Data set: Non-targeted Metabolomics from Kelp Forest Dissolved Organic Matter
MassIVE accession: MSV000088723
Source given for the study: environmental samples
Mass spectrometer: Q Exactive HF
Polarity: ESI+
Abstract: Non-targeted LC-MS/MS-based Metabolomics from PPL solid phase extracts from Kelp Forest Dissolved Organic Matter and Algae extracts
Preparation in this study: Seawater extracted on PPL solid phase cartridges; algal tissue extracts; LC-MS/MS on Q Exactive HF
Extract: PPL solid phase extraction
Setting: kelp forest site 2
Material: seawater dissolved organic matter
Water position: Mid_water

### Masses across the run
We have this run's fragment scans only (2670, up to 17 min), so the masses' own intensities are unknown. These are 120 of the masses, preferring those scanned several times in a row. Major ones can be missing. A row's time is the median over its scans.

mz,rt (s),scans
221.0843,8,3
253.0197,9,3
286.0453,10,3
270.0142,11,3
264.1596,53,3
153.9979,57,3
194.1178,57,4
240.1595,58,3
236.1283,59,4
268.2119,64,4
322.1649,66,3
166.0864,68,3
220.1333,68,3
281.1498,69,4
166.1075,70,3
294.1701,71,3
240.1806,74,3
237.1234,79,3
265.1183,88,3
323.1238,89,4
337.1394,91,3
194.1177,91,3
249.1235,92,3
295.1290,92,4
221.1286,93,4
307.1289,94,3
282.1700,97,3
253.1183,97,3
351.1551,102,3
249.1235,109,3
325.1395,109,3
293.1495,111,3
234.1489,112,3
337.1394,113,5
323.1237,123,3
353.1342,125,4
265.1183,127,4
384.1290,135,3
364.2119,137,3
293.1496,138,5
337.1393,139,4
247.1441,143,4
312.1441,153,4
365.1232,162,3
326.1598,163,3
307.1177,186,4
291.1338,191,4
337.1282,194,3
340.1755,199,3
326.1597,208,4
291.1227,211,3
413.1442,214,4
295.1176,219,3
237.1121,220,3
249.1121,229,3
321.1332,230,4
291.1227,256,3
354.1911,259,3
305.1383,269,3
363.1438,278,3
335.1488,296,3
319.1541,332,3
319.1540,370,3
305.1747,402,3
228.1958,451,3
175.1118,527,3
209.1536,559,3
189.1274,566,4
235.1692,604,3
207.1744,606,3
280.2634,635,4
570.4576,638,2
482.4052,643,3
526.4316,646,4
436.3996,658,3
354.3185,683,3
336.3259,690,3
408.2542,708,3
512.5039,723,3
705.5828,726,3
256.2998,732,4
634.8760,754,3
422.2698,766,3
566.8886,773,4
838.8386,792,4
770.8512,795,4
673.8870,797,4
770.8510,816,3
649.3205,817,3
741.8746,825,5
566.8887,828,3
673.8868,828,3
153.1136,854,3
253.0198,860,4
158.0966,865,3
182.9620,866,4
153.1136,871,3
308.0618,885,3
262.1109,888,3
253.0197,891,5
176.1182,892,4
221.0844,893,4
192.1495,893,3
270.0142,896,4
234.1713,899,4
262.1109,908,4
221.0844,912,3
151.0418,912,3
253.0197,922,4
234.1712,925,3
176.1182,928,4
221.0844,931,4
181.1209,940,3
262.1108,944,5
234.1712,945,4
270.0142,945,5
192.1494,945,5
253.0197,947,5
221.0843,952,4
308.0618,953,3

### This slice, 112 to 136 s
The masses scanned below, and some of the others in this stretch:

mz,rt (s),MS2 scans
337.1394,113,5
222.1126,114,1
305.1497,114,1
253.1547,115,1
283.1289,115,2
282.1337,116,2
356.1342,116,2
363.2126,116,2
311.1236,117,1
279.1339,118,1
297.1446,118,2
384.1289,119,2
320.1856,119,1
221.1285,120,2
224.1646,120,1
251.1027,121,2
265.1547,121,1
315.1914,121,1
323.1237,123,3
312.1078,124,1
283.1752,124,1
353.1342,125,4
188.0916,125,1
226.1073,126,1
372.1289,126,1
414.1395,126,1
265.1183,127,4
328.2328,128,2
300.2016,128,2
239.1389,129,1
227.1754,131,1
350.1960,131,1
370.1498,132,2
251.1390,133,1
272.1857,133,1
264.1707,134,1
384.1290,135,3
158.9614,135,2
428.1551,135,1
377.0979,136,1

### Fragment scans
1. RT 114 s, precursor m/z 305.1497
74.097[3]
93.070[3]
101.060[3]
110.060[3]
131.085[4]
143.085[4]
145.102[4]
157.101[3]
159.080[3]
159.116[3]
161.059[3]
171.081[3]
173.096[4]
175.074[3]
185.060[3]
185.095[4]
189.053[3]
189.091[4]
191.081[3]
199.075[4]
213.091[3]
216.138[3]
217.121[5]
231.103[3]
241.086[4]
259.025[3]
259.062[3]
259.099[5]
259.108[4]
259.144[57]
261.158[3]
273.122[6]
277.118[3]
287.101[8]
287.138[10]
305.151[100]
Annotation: Ion C16H21N2O4+, likely [M+H]+ of C16H20N2O4; structure open.
Peak formulas, by exact mass: 74.097 C4H12N+; 93.070 C7H9+; 101.060 C5H9O2+; 110.060 C6H8NO+; 131.085 C10H11+; 143.085 C11H11+; 145.102 C11H13+; 157.101 C12H13+; 159.080 C11H11O+; 171.081 C12H11O+; 173.096 C12H13O+; 185.060 C12H9O2+; 189.091 C12H13O2+; 191.081 C10H11N2O2+; 213.091 C14H13O2+; 216.138 C14H18NO+; 231.103 C14H15O3+; 241.086 C15H13O3+; 259.108 C14H15N2O3+; 259.144 C15H19N2O2+; 305.151 C16H21N2O4+ (precursor)

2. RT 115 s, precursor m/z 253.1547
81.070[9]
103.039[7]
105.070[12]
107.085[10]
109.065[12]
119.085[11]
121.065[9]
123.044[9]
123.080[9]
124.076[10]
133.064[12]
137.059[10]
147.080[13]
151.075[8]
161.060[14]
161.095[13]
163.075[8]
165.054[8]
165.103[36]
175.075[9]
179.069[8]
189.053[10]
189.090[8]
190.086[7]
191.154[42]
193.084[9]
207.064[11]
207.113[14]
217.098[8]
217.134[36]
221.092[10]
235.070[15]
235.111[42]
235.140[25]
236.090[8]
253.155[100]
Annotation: Mass differences fit 2 H2O to 217.134, C2H6O to 207.113. Fragments with one fitting formula: 165.103 C9H13N2O+, 147.080 C10H11O+, 124.076 C7H10NO+, 123.080 C8H11O+, 123.044 C7H7O2+, 121.065 C8H9O+, 119.085 C9H11+, 109.065 C7H9O+, 107.085 C8H11+, 105.070 C8H9+, 103.039 C4H7O3+, 81.070 C6H9+.

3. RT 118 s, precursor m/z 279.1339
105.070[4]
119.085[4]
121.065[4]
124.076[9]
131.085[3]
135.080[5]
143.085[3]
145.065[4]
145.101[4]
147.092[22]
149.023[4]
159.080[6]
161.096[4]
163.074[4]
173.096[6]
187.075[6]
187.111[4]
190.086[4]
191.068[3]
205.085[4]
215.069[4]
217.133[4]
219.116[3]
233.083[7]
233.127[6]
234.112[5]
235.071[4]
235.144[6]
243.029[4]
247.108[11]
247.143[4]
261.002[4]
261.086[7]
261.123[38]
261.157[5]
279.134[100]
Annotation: Best ion formula, uncertain: C14H19N2O4+.
Peak formulas, by exact mass: 105.070 C8H9+; 119.085 C9H11+; 121.065 C8H9O+; 124.076 C7H10NO+; 131.085 C10H11+; 135.080 C9H11O+; 143.085 C11H11+; 145.065 C10H9O+; 145.101 C11H13+; 147.092 C9H11N2+; 149.023 C8H5O3+; 159.080 C11H11O+; 161.096 C11H13O+; 173.096 C12H13O+; 187.075 C12H11O2+; 187.111 C13H15O+; 190.086 C11H12NO2+; 217.133 C13H17N2O+; 235.071 C11H11N2O4+; 247.108 C13H15N2O3+; 279.134 C14H19N2O4+ (precursor)

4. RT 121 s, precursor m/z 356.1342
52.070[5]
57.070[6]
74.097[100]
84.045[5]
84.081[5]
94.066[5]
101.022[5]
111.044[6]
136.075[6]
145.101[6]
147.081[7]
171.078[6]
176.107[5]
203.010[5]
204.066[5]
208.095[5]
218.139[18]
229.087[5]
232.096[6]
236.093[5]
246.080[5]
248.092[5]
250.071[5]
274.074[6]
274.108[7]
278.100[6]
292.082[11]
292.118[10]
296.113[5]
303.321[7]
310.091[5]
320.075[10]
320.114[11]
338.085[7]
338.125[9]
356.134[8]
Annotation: Best ion formula, uncertain: C16H22NO8+.
Peak formulas, by exact mass: 57.070 C4H9+; 74.097 C4H12N+; 84.045 C4H6NO+; 84.081 C5H10N+; 94.066 C6H8N+; 111.044 C6H7O2+; 136.075 C8H10NO+; 145.101 C11H13+; 147.081 C10H11O+; 176.107 C11H14NO+; 204.066 C11H10NO3+; 229.087 C14H13O3+; 248.092 C13H14NO4+; 250.071 C12H12NO5+; 274.108 C15H16NO4+; 292.082 C14H14NO6+; 296.113 C14H18NO6+; 320.114 C16H18NO6+; 338.125 C16H20NO7+; 356.134 C16H22NO8+ (precursor)

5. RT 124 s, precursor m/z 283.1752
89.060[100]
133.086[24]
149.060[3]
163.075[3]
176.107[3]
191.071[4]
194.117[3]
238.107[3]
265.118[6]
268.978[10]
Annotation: Likely Hexaethylene glycol, OCCOCCOCCOCCOCCOCCO (C12H26O7, [M+H]+). Likely class: Organooxygen compounds.
Structure candidates for C12H26O7 [M+H]+, most likely first: Hexaethylene glycol, OCCOCCOCCOCCOCCOCCO (80%); none of these (20%)
Peak formulas, by exact mass: 89.060 C4H9O2+; 133.086 C6H13O3+

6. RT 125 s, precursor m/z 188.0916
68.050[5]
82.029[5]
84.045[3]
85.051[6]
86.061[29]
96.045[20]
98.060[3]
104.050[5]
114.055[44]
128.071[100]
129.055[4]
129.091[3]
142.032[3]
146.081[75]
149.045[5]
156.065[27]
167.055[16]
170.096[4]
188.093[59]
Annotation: The ion is C8H14NO4+. This scan alone may not settle the call.
Peak formulas, by exact mass: 68.050 C4H6N+; 82.029 C4H4NO+; 86.061 C4H8NO+; 96.045 C5H6NO+; 104.050 C7H6N+; 114.055 C5H8NO2+; 128.071 C6H10NO2+; 146.081 C6H12NO3+; 156.065 C7H10NO3+; 188.093 C8H14NO4+ (precursor)

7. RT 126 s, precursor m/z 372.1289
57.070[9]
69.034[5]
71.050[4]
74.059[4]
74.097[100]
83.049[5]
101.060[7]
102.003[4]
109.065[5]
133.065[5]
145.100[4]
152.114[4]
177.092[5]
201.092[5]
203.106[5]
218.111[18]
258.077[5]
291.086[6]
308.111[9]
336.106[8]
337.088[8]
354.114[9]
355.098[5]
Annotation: Best ion formula, uncertain: C16H22NO9+.
Peak formulas, by exact mass: 57.070 C4H9+; 69.034 C4H5O+; 74.097 C4H12N+; 83.049 C5H7O+; 101.060 C5H9O2+; 109.065 C7H9O+; 133.065 C9H9O+; 177.092 C11H13O2+; 201.092 C13H13O2+; 258.077 C14H12NO4+

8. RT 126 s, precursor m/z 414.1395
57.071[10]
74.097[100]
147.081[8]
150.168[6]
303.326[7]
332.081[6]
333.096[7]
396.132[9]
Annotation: Fragments with one fitting formula: 74.097 C4H12N+. Tentative formulas, best first: C22H25ClN3OS+, score 0.47.

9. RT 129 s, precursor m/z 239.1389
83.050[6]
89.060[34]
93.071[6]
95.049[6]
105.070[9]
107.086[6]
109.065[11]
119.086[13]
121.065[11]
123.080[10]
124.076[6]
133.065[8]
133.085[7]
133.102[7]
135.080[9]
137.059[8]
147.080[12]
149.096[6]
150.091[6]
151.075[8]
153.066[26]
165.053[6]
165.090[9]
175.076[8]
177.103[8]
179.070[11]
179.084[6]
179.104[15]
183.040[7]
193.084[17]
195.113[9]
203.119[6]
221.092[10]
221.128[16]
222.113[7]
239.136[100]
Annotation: Mass differences fit NH3 to 222.113, 2 H2O to 203.119. Fragments with one fitting formula: 133.102 C10H13+, 133.065 C9H9O+, 123.080 C8H11O+, 121.065 C8H9O+, 119.086 C9H11+, 109.065 C7H9O+, 107.086 C8H11+, 105.070 C8H9+, 95.049 C6H7O+, 93.071 C7H9+, 89.060 C4H9O2+, 83.050 C5H7O+. Commonly read as 89.060 (polyethylene glycol unit), though other structures fit.

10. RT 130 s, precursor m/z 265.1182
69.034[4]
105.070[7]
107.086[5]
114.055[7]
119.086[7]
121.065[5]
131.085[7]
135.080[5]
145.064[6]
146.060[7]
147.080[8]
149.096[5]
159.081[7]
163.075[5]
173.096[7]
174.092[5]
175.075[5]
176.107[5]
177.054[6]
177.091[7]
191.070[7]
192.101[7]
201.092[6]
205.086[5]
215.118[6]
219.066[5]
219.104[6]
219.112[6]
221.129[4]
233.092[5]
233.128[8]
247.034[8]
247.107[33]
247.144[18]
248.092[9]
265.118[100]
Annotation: Ion C13H17N2O4+, likely [M+H]+ of C13H16N2O4; structure open.
Structure candidates for C13H16N2O4 [M+H]+, most likely first: Phenylacetylglutamine, NC(=O)CCC(NC(=O)Cc1ccccc1)C(=O)O (14%); none of these (86%)
Peak formulas, by exact mass: 69.034 C4H5O+; 105.070 C8H9+; 107.086 C8H11+; 114.055 C5H8NO2+; 119.086 C9H11+; 121.065 C8H9O+; 131.085 C10H11+; 135.080 C9H11O+; 145.064 C10H9O+; 146.060 C9H8NO+; 147.080 C10H11O+; 149.096 C10H13O+; 159.081 C11H11O+; 173.096 C12H13O+; 174.092 C11H12NO+; 176.107 C11H14NO+; 177.054 C10H9O3+; 177.091 C11H13O2+; 191.070 C11H11O3+; 205.086 C12H13O3+; 219.066 C12H11O4+; 221.129 C12H17N2O2+; 233.092 C12H13N2O3+; 248.092 C13H14NO4+; 265.118 C13H17N2O4+ (precursor)

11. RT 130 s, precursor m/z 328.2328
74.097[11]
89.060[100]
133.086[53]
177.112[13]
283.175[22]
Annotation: Ion C14H34NO7+, likely [M+NH4]+ of C14H30O7; structure open. Likely class: Organooxygen compounds.
Structure candidates for C14H30O7 [M+NH4]+, most likely first: CCOCCOCCOCCOCCOCCOCCO (48%); CCC(O)COCCOCCOCCOCCOCCO (3%); none of these (49%)
Peak formulas, by exact mass: 89.060 C4H9O2+; 133.086 C6H13O3+; 177.112 C8H17O4+; 283.175 C12H27O7+

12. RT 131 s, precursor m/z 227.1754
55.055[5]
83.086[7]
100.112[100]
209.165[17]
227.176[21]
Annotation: The ion is C12H23N2O2+.
Peak formulas, by exact mass: 55.055 C4H7+; 83.086 C6H11+; 100.112 C6H14N+; 209.165 C12H21N2O+; 227.176 C12H23N2O2+ (precursor)

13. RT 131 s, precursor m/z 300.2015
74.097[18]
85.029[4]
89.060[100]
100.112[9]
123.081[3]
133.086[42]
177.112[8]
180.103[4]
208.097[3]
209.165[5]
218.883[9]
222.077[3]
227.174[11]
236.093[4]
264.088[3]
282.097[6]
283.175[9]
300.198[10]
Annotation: Elutes with scan 5, and together they fit one molecule, C12H26O7, as [M+H]+ there and [M+NH4]+ here. Likely Hexaethylene glycol, OCCOCCOCCOCCOCCOCCO (C12H26O7, [M+NH4]+). Likely class: Organooxygen compounds.
Structure candidates for C12H26O7 [M+NH4]+, most likely first: Hexaethylene glycol, OCCOCCOCCOCCOCCOCCO (87%); none of these (13%)
Peak formulas, by exact mass: 89.060 C4H9O2+; 133.086 C6H13O3+; 283.175 C12H27O7+

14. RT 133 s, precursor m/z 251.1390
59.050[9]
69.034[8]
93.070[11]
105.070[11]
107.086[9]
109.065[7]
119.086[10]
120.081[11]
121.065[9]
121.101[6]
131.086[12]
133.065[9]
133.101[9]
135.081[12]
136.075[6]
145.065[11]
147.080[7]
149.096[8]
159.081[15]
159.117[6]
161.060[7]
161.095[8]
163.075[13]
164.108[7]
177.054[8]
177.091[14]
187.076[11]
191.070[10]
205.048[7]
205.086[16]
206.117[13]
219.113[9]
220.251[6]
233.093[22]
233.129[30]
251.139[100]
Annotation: Best ion formula, uncertain: C13H19N2O3+.
Structure candidates for C13H18N2O3 [M+H]+, most likely first: Heptabarb, CCC1(C2=CCCCCC2)C(=O)NC(=O)NC1=O (24%); none of these (76%)
Peak formulas, by exact mass: 59.050 C3H7O+; 69.034 C4H5O+; 93.070 C7H9+; 105.070 C8H9+; 107.086 C8H11+; 109.065 C7H9O+; 119.086 C9H11+; 120.081 C8H10N+; 121.065 C8H9O+; 121.101 C9H13+; 131.086 C10H11+; 133.065 C9H9O+; 133.101 C10H13+; 135.081 C9H11O+; 136.075 C8H10NO+; 145.065 C10H9O+; 147.080 C10H11O+; 149.096 C10H13O+; 159.081 C11H11O+; 159.117 C12H15+; 161.060 C10H9O2+; 163.075 C10H11O2+; 164.108 C10H14NO+; 177.091 C11H13O2+; 187.076 C12H11O2+; 205.086 C12H13O3+; 206.117 C12H16NO2+; 219.113 C12H15N2O2+; 233.129 C13H17N2O2+; 251.139 C13H19N2O3+ (precursor)

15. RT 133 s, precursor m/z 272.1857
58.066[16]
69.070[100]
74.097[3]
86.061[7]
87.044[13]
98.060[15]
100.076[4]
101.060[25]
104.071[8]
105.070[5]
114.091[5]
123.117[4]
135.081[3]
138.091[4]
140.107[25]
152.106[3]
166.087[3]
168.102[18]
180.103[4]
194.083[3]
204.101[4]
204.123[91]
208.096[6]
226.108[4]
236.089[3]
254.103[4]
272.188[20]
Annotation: Best ion formula, uncertain: C14H26NO4+.
Peak formulas, by exact mass: 58.066 C3H8N+; 69.070 C5H9+; 86.061 C4H8NO+; 87.044 C4H7O2+; 98.060 C5H8NO+; 100.076 C5H10NO+; 101.060 C5H9O2+; 104.071 C4H10NO2+; 105.070 C8H9+; 114.091 C6H12NO+; 123.117 C9H15+; 138.091 C8H12NO+; 140.107 C8H14NO+; 168.102 C9H14NO2+; 204.123 C9H18NO4+; 272.188 C14H26NO4+ (precursor)

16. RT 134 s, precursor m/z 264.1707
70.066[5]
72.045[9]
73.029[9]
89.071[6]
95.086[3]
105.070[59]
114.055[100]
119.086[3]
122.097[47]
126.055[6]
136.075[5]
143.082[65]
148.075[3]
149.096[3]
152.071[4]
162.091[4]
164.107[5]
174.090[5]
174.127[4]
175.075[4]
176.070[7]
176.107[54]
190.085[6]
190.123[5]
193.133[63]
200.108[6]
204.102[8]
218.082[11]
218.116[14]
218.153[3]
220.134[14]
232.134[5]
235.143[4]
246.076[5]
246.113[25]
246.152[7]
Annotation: Ion C14H22N3O2+, likely [M+H]+ of C14H21N3O2; structure open. Likely class: Carboxylic acids and derivatives.
Peak formulas, by exact mass: 70.066 C4H8N+; 72.045 C3H6NO+; 73.029 C3H5O2+; 89.071 C3H9N2O+; 105.070 C8H9+; 114.055 C5H8NO2+; 122.097 C8H12N+; 126.055 C6H8NO2+; 136.075 C8H10NO+; 143.082 C6H11N2O2+; 164.107 C10H14NO+; 176.070 C10H10NO2+; 176.107 C11H14NO+; 190.123 C12H16NO+; 193.133 C11H17N2O+; 200.108 C13H14NO+; 204.102 C12H14NO2+; 220.134 C13H18NO2+

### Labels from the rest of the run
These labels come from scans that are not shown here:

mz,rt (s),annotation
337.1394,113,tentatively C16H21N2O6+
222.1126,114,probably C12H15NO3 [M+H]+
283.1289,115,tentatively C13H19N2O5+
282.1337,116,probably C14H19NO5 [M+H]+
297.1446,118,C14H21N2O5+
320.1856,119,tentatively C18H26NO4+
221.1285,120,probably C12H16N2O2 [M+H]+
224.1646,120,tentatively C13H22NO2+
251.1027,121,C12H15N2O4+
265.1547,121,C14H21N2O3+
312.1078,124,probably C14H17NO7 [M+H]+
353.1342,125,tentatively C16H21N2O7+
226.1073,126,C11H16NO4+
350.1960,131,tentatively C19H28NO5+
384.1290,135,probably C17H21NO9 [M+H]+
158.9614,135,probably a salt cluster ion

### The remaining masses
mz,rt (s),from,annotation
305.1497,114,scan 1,probably C16H20N2O4 [M+H]+
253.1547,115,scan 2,no label
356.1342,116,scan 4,tentatively C16H22NO8+
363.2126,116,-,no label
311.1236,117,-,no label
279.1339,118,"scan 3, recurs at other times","tentatively C14H19N2O4+ (perhaps background, or a peak's tail)"
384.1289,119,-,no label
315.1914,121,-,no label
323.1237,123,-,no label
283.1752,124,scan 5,"likely Hexaethylene glycol, C12H26O7 [M+H]+, usually a lab contaminant"
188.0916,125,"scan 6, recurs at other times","probably C8H14NO4+ (perhaps background, or a peak's tail)"
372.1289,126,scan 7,tentatively C16H22NO9+
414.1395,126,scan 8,no label
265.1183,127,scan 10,probably C13H16N2O4 [M+H]+
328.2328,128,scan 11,"probably C14H30O7 [M+NH4]+, in a PEG-type series, so probably a contaminant"
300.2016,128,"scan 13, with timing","probably [M+NH4]+ of the molecule that gives 283.1752 (likely Hexaethylene glycol), usually a lab contaminant"
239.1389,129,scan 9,no label
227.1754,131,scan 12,C12H23N2O2+
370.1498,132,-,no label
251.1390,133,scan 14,tentatively C13H19N2O3+
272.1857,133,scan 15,tentatively C14H26NO4+
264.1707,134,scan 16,probably C14H21N3O2 [M+H]+
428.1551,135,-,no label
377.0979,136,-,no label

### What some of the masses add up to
- At 124 s, 2 masses probably come from one molecule, likely Hexaethylene glycol (C12H26O7), usually a lab contaminant: 283.1752 [M+H]+ and 300.2016 [M+NH4]+.